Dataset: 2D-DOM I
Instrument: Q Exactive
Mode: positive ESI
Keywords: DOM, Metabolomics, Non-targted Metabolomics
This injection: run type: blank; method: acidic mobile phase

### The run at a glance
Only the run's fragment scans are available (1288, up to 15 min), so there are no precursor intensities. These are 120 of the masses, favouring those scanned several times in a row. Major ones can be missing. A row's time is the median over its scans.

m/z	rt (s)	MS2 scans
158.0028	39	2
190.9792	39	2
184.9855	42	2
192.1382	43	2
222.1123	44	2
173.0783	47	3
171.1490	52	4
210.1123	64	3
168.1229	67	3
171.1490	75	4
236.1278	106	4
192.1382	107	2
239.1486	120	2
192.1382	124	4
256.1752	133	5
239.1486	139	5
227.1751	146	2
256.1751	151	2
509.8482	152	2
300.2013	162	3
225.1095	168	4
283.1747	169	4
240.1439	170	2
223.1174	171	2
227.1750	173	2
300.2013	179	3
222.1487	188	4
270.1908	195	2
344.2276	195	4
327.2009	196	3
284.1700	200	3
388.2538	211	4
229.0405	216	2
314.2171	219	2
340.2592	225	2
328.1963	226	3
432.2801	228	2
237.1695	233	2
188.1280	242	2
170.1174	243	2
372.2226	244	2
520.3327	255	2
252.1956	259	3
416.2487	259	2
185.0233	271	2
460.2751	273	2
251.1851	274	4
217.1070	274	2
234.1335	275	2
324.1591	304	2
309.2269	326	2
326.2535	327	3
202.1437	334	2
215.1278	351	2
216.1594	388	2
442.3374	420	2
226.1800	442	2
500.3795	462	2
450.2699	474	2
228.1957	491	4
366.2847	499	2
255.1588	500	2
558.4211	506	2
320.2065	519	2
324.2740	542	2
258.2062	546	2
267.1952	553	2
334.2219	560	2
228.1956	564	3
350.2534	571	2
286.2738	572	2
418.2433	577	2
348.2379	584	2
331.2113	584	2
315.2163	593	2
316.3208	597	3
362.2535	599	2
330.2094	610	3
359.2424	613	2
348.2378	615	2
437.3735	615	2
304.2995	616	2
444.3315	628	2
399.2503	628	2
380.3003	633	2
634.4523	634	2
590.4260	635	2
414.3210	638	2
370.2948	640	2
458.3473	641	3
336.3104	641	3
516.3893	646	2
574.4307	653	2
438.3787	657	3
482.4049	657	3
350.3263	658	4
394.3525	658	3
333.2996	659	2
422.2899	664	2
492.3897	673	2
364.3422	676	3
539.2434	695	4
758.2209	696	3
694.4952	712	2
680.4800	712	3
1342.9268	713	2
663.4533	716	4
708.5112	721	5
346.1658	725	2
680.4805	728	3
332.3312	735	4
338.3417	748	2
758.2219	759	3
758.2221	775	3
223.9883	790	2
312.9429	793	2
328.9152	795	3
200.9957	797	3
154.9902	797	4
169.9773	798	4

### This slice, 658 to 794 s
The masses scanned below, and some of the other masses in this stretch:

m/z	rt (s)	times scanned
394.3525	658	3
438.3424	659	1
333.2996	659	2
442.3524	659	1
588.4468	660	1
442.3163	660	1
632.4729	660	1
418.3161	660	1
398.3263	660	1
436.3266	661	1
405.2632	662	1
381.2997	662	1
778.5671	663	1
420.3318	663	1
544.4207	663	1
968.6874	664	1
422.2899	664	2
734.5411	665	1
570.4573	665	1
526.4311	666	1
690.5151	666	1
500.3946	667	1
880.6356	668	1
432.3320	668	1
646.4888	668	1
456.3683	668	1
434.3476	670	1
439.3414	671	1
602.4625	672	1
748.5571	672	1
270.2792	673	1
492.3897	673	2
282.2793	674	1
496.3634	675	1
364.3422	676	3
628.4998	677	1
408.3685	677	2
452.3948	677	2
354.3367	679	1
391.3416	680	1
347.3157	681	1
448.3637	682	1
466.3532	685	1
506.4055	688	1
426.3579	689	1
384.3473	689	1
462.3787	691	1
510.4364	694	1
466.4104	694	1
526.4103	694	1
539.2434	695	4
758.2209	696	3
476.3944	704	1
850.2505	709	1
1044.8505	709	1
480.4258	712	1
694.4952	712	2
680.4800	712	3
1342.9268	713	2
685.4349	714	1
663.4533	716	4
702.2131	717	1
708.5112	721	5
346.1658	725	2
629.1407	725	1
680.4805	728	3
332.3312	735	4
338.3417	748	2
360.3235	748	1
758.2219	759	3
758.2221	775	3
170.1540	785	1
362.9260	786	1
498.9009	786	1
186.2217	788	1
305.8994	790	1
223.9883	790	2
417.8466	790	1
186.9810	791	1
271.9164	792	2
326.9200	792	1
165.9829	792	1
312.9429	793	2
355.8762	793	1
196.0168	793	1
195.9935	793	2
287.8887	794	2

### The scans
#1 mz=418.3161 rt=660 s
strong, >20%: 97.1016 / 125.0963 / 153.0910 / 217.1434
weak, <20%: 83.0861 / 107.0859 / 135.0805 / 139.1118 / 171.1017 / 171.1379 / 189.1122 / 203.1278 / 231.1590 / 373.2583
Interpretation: Ion formula C22H44NO6+; adduct and structure open. Class: Fatty Acyls.
Peaks: 373.2583 C20H37O6+ loss of C2H7N | 231.1590 C12H23O4+ | 217.1434 C11H21O4+ | 203.1278 C10H19O4+ | 189.1122 C9H17O4+ | 171.1379 C10H19O2+ | 171.1017 C9H15O3+ | 153.0910 C9H13O2+ | 139.1118 C9H15O+ | 135.0805 C9H11O+ | 125.0963 C8H13O+ | 107.0859 C8H11+ | 97.1016 C7H13+ | 83.0861 C6H11+

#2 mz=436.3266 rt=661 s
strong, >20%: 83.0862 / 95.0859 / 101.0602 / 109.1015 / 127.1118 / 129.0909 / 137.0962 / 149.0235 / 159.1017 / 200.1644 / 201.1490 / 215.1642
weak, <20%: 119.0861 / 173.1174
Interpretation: Tentative composition C22H46NO7+.
Peaks: 215.1642 C12H23O3+ | 201.1490 C11H21O3+ | 200.1644 C11H22NO2+ | 173.1174 C9H17O3+ | 159.1017 C8H15O3+ | 149.0235 C8H5O3+ | 137.0962 C9H13O+ | 129.0909 C7H13O2+ | 127.1118 C8H15O+ | 119.0861 C9H11+ | 109.1015 C8H13+ | 101.0602 C5H9O2+ | 95.0859 C7H11+ | 83.0862 C6H11+

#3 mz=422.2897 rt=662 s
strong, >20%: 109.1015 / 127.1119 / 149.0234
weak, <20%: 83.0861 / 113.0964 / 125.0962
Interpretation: Tentative composition C24H40NO5+.
Peaks: 149.0234 C8H5O3+ | 127.1119 C8H15O+ | 125.0962 C8H13O+ | 113.0964 C7H13O+ | 109.1015 C8H13+ | 83.0861 C6H11+

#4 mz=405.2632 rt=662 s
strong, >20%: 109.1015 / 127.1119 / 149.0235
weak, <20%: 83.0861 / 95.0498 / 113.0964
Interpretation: Likely formula C24H36O5 ([M+H]+, ion C24H37O5+). Class: Benzene and substituted derivatives.
Peaks: 149.0235 C8H5O3+ | 127.1119 C8H15O+ | 113.0964 C7H13O+ | 109.1015 C8H13+ | 95.0498 C6H7O+ | 83.0861 C6H11+

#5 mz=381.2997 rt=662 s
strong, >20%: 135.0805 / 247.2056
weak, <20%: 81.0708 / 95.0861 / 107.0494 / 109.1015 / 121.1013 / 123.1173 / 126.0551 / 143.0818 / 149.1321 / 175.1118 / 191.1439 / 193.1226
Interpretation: Likely formula C23H40O4 ([M+H]+, ion C23H41O4+).
Peaks: 247.2056 C17H27O+ | 193.1226 C12H17O2+ | 191.1439 C13H19O+ | 175.1118 C12H15O+ | 149.1321 C11H17+ | 135.0805 C9H11O+ | 123.1173 C9H15+ | 121.1013 C9H13+ | 109.1015 C8H13+ | 107.0494 C7H7O+ | 95.0861 C7H11+ | 81.0708 C6H9+

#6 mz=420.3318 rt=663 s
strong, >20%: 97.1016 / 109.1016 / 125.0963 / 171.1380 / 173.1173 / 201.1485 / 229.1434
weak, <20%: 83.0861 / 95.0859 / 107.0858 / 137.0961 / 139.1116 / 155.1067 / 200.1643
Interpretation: Likely formula C22H42O6 ([M+NH4]+, ion C22H46NO6+). Class: Fatty Acyls.
Peaks: 229.1434 C12H21O4+ | 201.1485 C11H21O3+ | 200.1643 C11H22NO2+ | 173.1173 C9H17O3+ | 171.1380 C10H19O2+ | 155.1067 C9H15O2+ | 139.1116 C9H15O+ | 137.0961 C9H13O+ | 125.0963 C8H13O+ | 109.1016 C8H13+ | 107.0858 C8H11+ | 97.1016 C7H13+ | 95.0859 C7H11+ | 83.0861 C6H11+

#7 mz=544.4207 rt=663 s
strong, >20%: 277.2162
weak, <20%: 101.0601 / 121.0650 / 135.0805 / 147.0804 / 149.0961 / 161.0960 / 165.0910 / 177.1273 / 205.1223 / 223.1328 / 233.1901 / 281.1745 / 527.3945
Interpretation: Ion formula C30H58NO7+; adduct and structure open.
Peaks: 527.3945 C30H55O7+ loss of NH3 | 281.1745 C16H25O4+ | 277.2162 C18H29O2+ | 233.1901 C16H25O+ | 223.1328 C13H19O3+ | 205.1223 C13H17O2+ | 177.1273 C12H17O+ | 165.0910 C10H13O2+ | 161.0960 C11H13O+ | 149.0961 C10H13O+ | 147.0804 C10H11O+ | 135.0805 C9H11O+ | 121.0650 C8H9O+ | 101.0601 C5H9O2+

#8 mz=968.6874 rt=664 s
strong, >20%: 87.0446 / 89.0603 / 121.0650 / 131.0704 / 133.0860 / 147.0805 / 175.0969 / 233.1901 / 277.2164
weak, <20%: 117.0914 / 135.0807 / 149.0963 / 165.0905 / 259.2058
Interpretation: By mass alone: 149.0963 C10H13O+, 135.0807 C9H11O+, 133.0860 C6H13O3+, 131.0704 C6H11O3+, 121.0650 C8H9O+, 117.0914 C6H13O2+, 89.0603 C4H9O2+, 87.0446 C4H7O2+. Often a marker: 133.0860 (polyethylene glycol unit), 89.0603 (polyethylene glycol unit); isomers are possible. No formula scored well. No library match.

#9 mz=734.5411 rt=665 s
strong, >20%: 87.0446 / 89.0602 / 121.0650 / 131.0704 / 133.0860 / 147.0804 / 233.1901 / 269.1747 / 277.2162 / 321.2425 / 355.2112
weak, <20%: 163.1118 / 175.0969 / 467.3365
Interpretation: Likely formula C39H72O11 ([M+NH4]+, ion C39H76NO11+).
Peaks: 355.2112 C19H31O6+ | 321.2425 C20H33O3+ | 277.2162 C18H29O2+ | 269.1747 C15H25O4+ | 233.1901 C16H25O+ | 175.0969 C8H15O4+ | 163.1118 C11H15O+ | 147.0804 C10H11O+ | 131.0704 C6H11O3+ | 121.0650 C8H9O+ | 87.0446 C4H7O2+

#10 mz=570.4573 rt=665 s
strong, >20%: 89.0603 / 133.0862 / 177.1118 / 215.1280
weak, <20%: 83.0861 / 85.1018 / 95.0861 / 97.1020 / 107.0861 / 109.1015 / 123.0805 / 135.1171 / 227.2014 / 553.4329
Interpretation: Likely formula C29H60O9 ([M+NH4]+, ion C29H64NO9+). Class: Organooxygen compounds.
Peaks: 553.4329 C29H61O9+ loss of NH3 | 227.2014 C14H27O2+ | 215.1280 C11H19O4+ | 177.1118 C8H17O4+ | 135.1171 C10H15+ | 133.0862 C6H13O3+ | 123.0805 C8H11O+ | 109.1015 C8H13+ | 107.0861 C8H11+ | 97.1020 C7H13+ | 95.0861 C7H11+ | 89.0603 C4H9O2+ | 85.1018 C6H13+ | 83.0861 C6H11+

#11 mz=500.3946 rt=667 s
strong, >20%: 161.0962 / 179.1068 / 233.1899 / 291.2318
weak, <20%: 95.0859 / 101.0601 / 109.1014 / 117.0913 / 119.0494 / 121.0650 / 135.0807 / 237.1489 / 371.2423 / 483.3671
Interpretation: Likely formula C28H50O6 ([M+NH4]+, ion C28H54NO6+).
Peaks: 371.2423 C20H35O6+ | 237.1489 C14H21O3+ | 233.1899 C16H25O+ | 179.1068 C11H15O2+ | 161.0962 C11H13O+ | 135.0807 C9H11O+ | 121.0650 C8H9O+ | 119.0494 C8H7O+ | 117.0913 C6H13O2+ | 109.1014 C8H13+ | 101.0601 C5H9O2+ | 95.0859 C7H11+

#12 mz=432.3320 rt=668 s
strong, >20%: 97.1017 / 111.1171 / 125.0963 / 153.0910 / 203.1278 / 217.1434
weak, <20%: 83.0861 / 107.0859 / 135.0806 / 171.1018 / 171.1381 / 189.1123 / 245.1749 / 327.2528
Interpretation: Ion formula C23H46NO6+; adduct and structure open. Class: Fatty Acyls.
Peaks: 327.2528 C19H35O4+ | 245.1749 C13H25O4+ | 217.1434 C11H21O4+ | 203.1278 C10H19O4+ | 189.1123 C9H17O4+ | 171.1381 C10H19O2+ | 171.1018 C9H15O3+ | 153.0910 C9H13O2+ | 135.0806 C9H11O+ | 125.0963 C8H13O+ | 111.1171 C8H15+ | 107.0859 C8H11+ | 97.1017 C7H13+ | 83.0861 C6H11+

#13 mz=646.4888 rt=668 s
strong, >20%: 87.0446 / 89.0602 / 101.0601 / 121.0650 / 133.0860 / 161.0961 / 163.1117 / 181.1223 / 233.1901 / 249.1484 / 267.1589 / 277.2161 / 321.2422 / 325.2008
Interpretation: Likely formula C35H64O9 ([M+NH4]+, ion C35H68NO9+).
Peaks: 325.2008 C18H29O5+ | 321.2422 C20H33O3+ | 277.2161 C18H29O2+ | 267.1589 C15H23O4+ | 249.1484 C15H21O3+ | 233.1901 C16H25O+ | 181.1223 C11H17O2+ | 163.1117 C11H15O+ | 161.0961 C11H13O+ | 121.0650 C8H9O+ | 101.0601 C5H9O2+ | 87.0446 C4H7O2+

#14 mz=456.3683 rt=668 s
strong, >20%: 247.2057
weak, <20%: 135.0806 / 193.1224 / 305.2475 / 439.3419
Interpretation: Ion formula C26H50NO5+; adduct and structure open. Class: Benzene and substituted derivatives.
Peaks: 439.3419 C26H47O5+ loss of NH3 | 247.2057 C17H27O+ | 193.1224 C12H17O2+ | 135.0806 C9H11O+

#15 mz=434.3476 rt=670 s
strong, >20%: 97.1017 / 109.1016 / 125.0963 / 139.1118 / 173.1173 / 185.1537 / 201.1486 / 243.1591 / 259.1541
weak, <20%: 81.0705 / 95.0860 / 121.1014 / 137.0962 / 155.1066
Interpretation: Likely formula C23H44O6 ([M+NH4]+, ion C23H48NO6+).
Peaks: 201.1486 C11H21O3+ | 185.1537 C11H21O2+ | 173.1173 C9H17O3+ | 155.1066 C9H15O2+ | 139.1118 C9H15O+ | 137.0962 C9H13O+ | 125.0963 C8H13O+ | 121.1014 C9H13+ | 109.1016 C8H13+ | 97.1017 C7H13+ | 95.0860 C7H11+ | 81.0705 C6H9+

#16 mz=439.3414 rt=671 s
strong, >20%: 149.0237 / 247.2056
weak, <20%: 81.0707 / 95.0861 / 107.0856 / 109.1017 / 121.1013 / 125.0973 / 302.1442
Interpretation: Tentative composition C26H47O5+.
Peaks: 247.2056 C17H27O+ | 149.0237 C8H5O3+ | 125.0973 C8H13O+ | 121.1013 C9H13+ | 109.1017 C8H13+ | 107.0856 C8H11+ | 95.0861 C7H11+ | 81.0707 C6H9+

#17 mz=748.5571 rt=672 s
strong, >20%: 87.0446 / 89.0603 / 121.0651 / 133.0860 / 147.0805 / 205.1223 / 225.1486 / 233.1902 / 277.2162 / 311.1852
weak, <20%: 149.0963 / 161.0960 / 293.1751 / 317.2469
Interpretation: Tentative composition C40H78NO11+.
Peaks: 311.1852 C17H27O5+ | 293.1751 C17H25O4+ | 277.2162 C18H29O2+ | 233.1902 C16H25O+ | 225.1486 C13H21O3+ | 205.1223 C13H17O2+ | 161.0960 C11H13O+ | 149.0963 C10H13O+ | 147.0805 C10H11O+ | 121.0651 C8H9O+ | 87.0446 C4H7O2+

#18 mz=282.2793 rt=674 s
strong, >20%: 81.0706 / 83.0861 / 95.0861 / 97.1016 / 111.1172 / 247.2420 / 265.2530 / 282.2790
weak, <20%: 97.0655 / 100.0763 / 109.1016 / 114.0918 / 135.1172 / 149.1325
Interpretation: C18H35NO, seen as [M+H]+: FA 18:1 amide. The chain is known only by its carbons and double bonds. (fatty acid amide).
Peaks: 282.2790 precursor | 265.2530 C18H33O+ loss of NH3 | 247.2420 C18H31+ loss of H2O + NH3 | 149.1325 C11H17+ | 135.1172 C10H15+ | 114.0918 C6H12NO+ | 111.1172 C8H15+ | 109.1016 C8H13+ | 100.0763 C5H10NO+ | 97.1016 C7H13+ | 97.0655 C6H9O+ | 95.0861 C7H11+ | 83.0861 C6H11+ | 81.0706 C6H9+

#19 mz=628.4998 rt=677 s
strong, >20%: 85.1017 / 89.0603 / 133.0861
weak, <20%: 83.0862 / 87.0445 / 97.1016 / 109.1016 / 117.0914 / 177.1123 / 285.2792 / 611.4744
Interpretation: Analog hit: Polidocanol | CCCCCCCCCCCCOCCOCCOCCOCCOCCOCCOCCOCCOCCO | [M+NH4]+ | delta +28.0313 | +C2H4. Ion C32H70NO10+, neutral C32H66O10. Probably C2H4 more (chain two carbons longer, or two methyls); the site is not known. The scaffold is a hypothesis.
Peaks: 611.4744 C32H67O10+ loss of NH3 | 285.2792 C18H37O2+ | 177.1123 C8H17O4+ | 133.0861 C6H13O3+ | 117.0914 C6H13O2+ | 97.1016 C7H13+ | 89.0603 C4H9O2+ | 87.0445 C4H7O2+ | 85.1017 C6H13+ | 83.0862 C6H11+

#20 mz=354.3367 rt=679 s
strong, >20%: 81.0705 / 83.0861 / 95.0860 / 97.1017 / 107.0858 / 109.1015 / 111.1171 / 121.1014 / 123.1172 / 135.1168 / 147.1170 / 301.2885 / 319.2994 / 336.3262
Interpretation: Ion formula C22H44NO2+; adduct and structure open.
Peaks: 336.3262 C22H42NO+ loss of H2O | 319.2994 C22H39O+ loss of H2O + NH3 | 147.1170 C11H15+ | 135.1168 C10H15+ | 123.1172 C9H15+ | 121.1014 C9H13+ | 111.1171 C8H15+ | 109.1015 C8H13+ | 107.0858 C8H11+ | 97.1017 C7H13+ | 95.0860 C7H11+ | 83.0861 C6H11+ | 81.0705 C6H9+

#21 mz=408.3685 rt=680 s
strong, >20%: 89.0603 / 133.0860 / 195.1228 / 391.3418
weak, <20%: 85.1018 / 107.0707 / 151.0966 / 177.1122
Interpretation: [M+NH4]+ of C22H46O5; a weak lead is 2-[2-[2-(2-tetradecoxyethoxy)ethoxy]ethoxy]ethanol, CCCCCCCCCCCCCCOCCOCCOCCOCCO or something close to it. Class: Organooxygen compounds.
Peaks: 391.3418 C22H47O5+ loss of NH3 | 195.1228 C8H19O5+ | 151.0966 C6H15O4+ | 107.0707 C4H11O3+ | 85.1018 C6H13+

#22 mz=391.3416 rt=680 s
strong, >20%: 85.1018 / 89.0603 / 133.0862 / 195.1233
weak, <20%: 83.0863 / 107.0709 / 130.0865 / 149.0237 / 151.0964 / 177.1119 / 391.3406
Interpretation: Elutes with scan 21, and the two masses fit one molecule, C22H46O5, as [M+NH4]+ there and [M+H]+ here. That would make the ion C22H47O5+.
Peaks: 391.3406 precursor | 195.1233 C8H19O5+ | 151.0964 C6H15O4+ | 107.0709 C4H11O3+ | 85.1018 C6H13+ | 83.0863 C6H11+

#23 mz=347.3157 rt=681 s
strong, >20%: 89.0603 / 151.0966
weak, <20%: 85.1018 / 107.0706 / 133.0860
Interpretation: Ion formula C20H43O4+; adduct and structure open. Class: Organooxygen compounds.
Peaks: 151.0966 C6H15O4+ | 107.0706 C4H11O3+ | 85.1018 C6H13+

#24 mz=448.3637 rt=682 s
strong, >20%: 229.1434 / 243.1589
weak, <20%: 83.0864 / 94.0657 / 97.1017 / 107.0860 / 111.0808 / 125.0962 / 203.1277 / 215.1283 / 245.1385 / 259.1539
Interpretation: Formula candidates: C24H50NO6+, score 0.53. The first would be C24H46O6 as [M+NH4]+. If C24H50NO6+: fragments: 245.1385 C12H21O5+, 243.1589 C13H23O4+, 229.1434 C12H21O4+, 215.1283 C11H19O4+, 203.1277 C10H19O4+, 125.0962 C8H13O+, 111.0808 C7H11O+, 107.0860 C8H11+, 97.1017 C7H13+, 83.0864 C6H11+. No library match.

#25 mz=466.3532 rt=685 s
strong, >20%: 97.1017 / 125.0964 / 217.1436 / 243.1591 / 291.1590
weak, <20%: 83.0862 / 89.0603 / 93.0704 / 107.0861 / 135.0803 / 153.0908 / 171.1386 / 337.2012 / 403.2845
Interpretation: Likely formula C27H44O5 ([M+NH4]+, ion C27H48NO5+).
Ranked candidates for C27H44O5 [M+NH4]+: CCOC(=O)CCCCCCCC(=O)OCCOc1ccc(C(C)(C)CC(C)(C)C)cc1 (in silico), p=0.10 | other, p=0.90
Peaks: 403.2845 C25H39O4+ | 337.2012 C19H29O5+ | 243.1591 C13H23O4+ | 217.1436 C11H21O4+ | 171.1386 C10H19O2+ | 153.0908 C9H13O2+ | 135.0803 C9H11O+ | 125.0964 C8H13O+ | 107.0861 C8H11+ | 97.1017 C7H13+ | 93.0704 C7H9+ | 83.0862 C6H11+

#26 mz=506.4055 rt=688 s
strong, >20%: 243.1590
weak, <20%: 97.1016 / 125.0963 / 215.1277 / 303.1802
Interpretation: Formula candidates: C27H56NO7+, score 0.55. The first would be C27H52O7 as [M+NH4]+. If C27H56NO7+: fragments: 243.1590 C13H23O4+, 215.1277 C11H19O4+, 125.0963 C8H13O+, 97.1016 C7H13+. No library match.

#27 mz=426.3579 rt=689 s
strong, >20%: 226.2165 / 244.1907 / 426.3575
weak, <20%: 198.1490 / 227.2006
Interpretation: Ion formula C25H48NO4+; adduct and structure open.
Peaks: 426.3575 precursor | 244.1907 C13H26NO3+ | 227.2006 C14H27O2+ | 226.2165 C14H28NO+ | 198.1490 C11H20NO2+

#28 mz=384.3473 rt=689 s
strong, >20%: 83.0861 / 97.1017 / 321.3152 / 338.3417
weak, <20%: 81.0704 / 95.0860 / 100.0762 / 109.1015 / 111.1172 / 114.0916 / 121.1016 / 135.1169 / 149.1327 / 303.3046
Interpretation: Likely formula C23H45NO3 ([M+H]+, ion C23H46NO3+).
Ranked candidates for C23H45NO3 [M+H]+: 23-amino-23-oxotricosanoic acid, NC(=O)CCCCCCCCCCCCCCCCCCCCCC(=O)O, p=0.14 | other, p=0.86
Peaks: 338.3417 C22H44NO+ loss of CH2O2 | 321.3152 C22H41O+ loss of CH5NO2 | 303.3046 C22H39+ | 149.1327 C11H17+ | 135.1169 C10H15+ | 121.1016 C9H13+ | 114.0916 C6H12NO+ | 111.1172 C8H15+ | 109.1015 C8H13+ | 100.0762 C5H10NO+ | 97.1017 C7H13+ | 95.0860 C7H11+ | 83.0861 C6H11+ | 81.0704 C6H9+

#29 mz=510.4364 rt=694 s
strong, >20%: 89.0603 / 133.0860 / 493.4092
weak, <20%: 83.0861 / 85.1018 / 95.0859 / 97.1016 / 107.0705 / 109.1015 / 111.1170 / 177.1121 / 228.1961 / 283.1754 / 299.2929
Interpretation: Likely formula C27H56O7 ([M+NH4]+, ion C27H60NO7+). Class: Organooxygen compounds.
Ranked candidates for C27H56O7 [M+NH4]+: CCCCCCCCCCCCCCCOCCOCCOCCOCCOCCOCCO, p=0.50 | other, p=0.50
Peaks: 493.4092 C27H57O7+ loss of NH3 | 283.1754 C12H27O7+ | 228.1961 C13H26NO2+ | 111.1170 C8H15+ | 109.1015 C8H13+ | 107.0705 C4H11O3+ | 97.1016 C7H13+ | 95.0859 C7H11+ | 85.1018 C6H13+ | 83.0861 C6H11+

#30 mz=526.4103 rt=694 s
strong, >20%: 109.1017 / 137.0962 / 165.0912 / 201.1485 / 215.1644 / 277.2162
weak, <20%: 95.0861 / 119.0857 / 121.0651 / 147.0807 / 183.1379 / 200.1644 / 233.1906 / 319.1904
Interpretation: Tentative composition C30H56NO6+.
Peaks: 277.2162 C18H29O2+ | 233.1906 C16H25O+ | 215.1644 C12H23O3+ | 201.1485 C11H21O3+ | 200.1644 C11H22NO2+ | 183.1379 C11H19O2+ | 165.0912 C10H13O2+ | 147.0807 C10H11O+ | 137.0962 C9H13O+ | 121.0651 C8H9O+ | 119.0857 C9H11+ | 109.1017 C8H13+ | 95.0861 C7H11+

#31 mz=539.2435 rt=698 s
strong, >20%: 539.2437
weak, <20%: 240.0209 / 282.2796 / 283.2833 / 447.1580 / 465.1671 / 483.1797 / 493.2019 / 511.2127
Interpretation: Precursor loses C2H4 to 511.2127, C2H6O to 493.2019. Formula candidates: C34H35O6+, score 0.27. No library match.

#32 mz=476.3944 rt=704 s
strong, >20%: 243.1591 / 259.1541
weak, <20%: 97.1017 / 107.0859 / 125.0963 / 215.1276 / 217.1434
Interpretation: Tentative composition C26H54NO6+.
Peaks: 259.1541 C13H23O5+ | 243.1591 C13H23O4+ | 217.1434 C11H21O4+ | 215.1276 C11H19O4+ | 125.0963 C8H13O+ | 107.0859 C8H11+ | 97.1017 C7H13+

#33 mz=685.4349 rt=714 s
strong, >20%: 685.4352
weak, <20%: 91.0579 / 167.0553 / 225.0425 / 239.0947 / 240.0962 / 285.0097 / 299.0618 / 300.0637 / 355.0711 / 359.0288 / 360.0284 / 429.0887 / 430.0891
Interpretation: Ion formula C42H63NaO4P+; adduct and structure open. This ion alone may not settle the call.

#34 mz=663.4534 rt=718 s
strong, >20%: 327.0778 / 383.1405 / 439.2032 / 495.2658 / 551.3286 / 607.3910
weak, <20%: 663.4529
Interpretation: Level 2: Tris(2,4-di-tert-butylphenyl)phosphate | C42H63O4P | [M+H]+ | CC(C)(C)c1ccc(OP(=O)(Oc2ccc(C(C)(C)C)cc2C(C)(C)C)Oc2ccc(C(C)(C)C)cc2C(C)(C)C)c(C(C)(C)C)c1 A positional isomer or stereoisomer could give the same spectrum. Compound class: Organic acids and derivatives > Organic phosphoric acids and derivatives.
Peaks: 663.4529 precursor | 607.3910 C38H56O4P+ loss of C4H8 | 551.3286 C34H48O4P+ | 495.2658 C30H40O4P+ | 439.2032 C26H32O4P+ | 383.1405 C22H24O4P+

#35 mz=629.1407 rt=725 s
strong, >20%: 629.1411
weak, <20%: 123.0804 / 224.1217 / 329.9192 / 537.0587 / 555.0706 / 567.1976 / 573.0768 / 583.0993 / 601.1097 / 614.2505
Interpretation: Precursor loses C2H4 to 601.1097, C2H6O to 583.0993. By mass alone: 123.0804 C8H11O+. No formula scored well. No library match.

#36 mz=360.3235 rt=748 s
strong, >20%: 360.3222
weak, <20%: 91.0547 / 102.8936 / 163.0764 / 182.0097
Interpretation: Ion formula C22H43NNaO+; adduct and structure open. This ion alone may not settle the call.

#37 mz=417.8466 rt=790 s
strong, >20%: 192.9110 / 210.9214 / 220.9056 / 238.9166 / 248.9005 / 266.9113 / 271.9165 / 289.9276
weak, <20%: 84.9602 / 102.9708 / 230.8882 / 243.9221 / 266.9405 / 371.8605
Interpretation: Likely inorganic or metal-containing ion.

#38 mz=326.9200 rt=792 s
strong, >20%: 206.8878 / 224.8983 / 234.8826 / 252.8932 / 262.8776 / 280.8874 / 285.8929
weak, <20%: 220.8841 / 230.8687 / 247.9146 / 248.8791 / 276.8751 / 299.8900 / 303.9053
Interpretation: Likely inorganic or metal-containing ion.

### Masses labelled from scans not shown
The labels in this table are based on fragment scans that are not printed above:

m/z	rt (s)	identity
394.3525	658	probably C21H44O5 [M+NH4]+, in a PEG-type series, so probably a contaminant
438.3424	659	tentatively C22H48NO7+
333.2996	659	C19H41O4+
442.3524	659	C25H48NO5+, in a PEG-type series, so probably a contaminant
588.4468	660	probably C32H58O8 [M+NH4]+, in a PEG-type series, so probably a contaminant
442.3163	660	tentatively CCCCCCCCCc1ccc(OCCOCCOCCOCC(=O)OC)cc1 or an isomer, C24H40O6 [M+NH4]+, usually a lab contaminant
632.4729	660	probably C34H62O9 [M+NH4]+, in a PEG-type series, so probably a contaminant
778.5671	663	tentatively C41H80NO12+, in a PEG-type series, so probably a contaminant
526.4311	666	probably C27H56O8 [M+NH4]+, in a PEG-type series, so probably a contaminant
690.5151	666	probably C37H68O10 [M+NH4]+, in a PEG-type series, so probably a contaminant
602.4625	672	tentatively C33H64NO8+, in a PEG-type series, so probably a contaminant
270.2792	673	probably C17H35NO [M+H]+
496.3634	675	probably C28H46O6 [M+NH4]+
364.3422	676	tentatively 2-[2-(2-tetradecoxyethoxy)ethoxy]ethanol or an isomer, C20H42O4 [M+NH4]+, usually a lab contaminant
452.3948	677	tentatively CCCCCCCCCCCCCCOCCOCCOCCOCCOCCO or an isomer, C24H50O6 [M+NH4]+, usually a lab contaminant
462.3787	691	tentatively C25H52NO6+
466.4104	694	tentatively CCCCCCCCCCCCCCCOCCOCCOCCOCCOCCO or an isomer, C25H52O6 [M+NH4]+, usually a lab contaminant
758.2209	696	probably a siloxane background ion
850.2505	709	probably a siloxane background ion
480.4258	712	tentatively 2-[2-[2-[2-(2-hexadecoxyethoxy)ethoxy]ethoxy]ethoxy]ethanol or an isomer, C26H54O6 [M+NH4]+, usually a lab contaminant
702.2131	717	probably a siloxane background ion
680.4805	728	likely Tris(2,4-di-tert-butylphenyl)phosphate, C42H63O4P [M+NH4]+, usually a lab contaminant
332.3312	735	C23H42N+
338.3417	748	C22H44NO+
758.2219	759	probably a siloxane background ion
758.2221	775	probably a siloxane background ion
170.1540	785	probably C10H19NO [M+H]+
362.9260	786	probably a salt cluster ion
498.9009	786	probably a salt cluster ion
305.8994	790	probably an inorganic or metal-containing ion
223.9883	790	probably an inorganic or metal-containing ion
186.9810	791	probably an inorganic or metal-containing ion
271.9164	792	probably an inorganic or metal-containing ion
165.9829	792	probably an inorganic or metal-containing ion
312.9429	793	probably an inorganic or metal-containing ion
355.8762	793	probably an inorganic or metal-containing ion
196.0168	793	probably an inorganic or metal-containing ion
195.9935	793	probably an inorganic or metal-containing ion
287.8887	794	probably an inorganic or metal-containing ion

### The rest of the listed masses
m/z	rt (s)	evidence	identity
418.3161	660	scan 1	C22H44NO6+
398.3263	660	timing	probably [M+NH4]+ of the molecule that gives 381.2997 (C23H40O4)
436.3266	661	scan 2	tentatively C22H46NO7+
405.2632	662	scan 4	probably C24H36O5 [M+H]+
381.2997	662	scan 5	probably C23H40O4 [M+H]+
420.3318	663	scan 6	probably C22H42O6 [M+NH4]+
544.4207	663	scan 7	C30H58NO7+, in a PEG-type series, so probably a contaminant
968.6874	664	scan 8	unknown
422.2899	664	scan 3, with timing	probably [M+NH4]+ of the molecule that gives 405.2632 (C24H36O5)
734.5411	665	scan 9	probably C39H72O11 [M+NH4]+, in a PEG-type series, so probably a contaminant
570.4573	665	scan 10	probably C29H60O9 [M+NH4]+, in a PEG-type series, so probably a contaminant
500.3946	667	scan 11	probably C28H50O6 [M+NH4]+, in a PEG-type series, so probably a contaminant
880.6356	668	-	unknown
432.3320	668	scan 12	C23H46NO6+
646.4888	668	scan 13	probably C35H64O9 [M+NH4]+, in a PEG-type series, so probably a contaminant
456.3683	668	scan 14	C26H50NO5+, in a PEG-type series, so probably a contaminant
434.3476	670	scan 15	probably C23H44O6 [M+NH4]+
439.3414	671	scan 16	tentatively C26H47O5+
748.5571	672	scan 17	tentatively C40H78NO11+
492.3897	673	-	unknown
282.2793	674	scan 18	putatively FA 18:1 amide, C18H35NO [M+H]+, usually a lab contaminant
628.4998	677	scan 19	probably C32H66O10 [M+NH4]+, in a PEG-type series, so probably a contaminant
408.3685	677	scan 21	tentatively 2-[2-[2-(2-tetradecoxyethoxy)ethoxy]ethoxy]ethanol or an isomer, C22H46O5 [M+NH4]+, usually a lab contaminant
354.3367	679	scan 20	C22H44NO2+
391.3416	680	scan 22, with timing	probably [M+H]+ of the molecule that gives 408.3685 (C22H46O5), usually a lab contaminant
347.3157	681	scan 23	C20H43O4+
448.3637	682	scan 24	unknown
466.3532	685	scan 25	probably C27H44O5 [M+NH4]+
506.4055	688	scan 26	unknown
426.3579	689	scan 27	C25H48NO4+
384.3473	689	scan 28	probably C23H45NO3 [M+H]+
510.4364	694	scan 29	probably C27H56O7 [M+NH4]+
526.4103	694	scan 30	tentatively C30H56NO6+
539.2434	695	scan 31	unknown
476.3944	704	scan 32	tentatively C26H54NO6+
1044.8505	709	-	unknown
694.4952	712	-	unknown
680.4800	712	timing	probably [M+NH4]+ of the molecule that gives 663.4533 (putatively Tris(2,4-di-tert-butylphenyl)phosphate), usually a lab contaminant
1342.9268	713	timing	probably [2M+NH4]+ of the molecule that gives 663.4533 (putatively Tris(2,4-di-tert-butylphenyl)phosphate), usually a lab contaminant
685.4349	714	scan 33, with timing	probably [M+Na]+ of the molecule that gives 663.4533 (putatively Tris(2,4-di-tert-butylphenyl)phosphate), usually a lab contaminant
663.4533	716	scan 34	putatively Tris(2,4-di-tert-butylphenyl)phosphate, C42H63O4P [M+H]+, usually a lab contaminant
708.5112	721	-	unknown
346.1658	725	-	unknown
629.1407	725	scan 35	unknown
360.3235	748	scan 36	probably C22H43NNaO+
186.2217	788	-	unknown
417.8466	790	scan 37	probably an inorganic or metal-containing ion
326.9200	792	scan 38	probably an inorganic or metal-containing ion

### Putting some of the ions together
- At 662 s, 2 masses probably come from one molecule, C24H36O5: 405.2632 [M+H]+ and 422.2899 [M+NH4]+.
- At 662 s, 2 masses probably come from one molecule, C23H40O4: 381.2997 [M+H]+ and 398.3263 [M+NH4]+.
- At 677 s, 2 masses probably come from one molecule, tentatively 2-[2-[2-(2-tetradecoxyethoxy)ethoxy]ethoxy]ethanol or an isomer (C22H46O5), usually a lab contaminant: 408.3685 [M+NH4]+ and 391.3416 [M+H]+.
- At 716 s, 4 masses probably come from one molecule, putatively Tris(2,4-di-tert-butylphenyl)phosphate (C42H63O4P), usually a lab contaminant: 663.4533 [M+H]+, 685.4349 [M+Na]+, 680.4800 [M+NH4]+ and 1342.9268 [2M+NH4]+.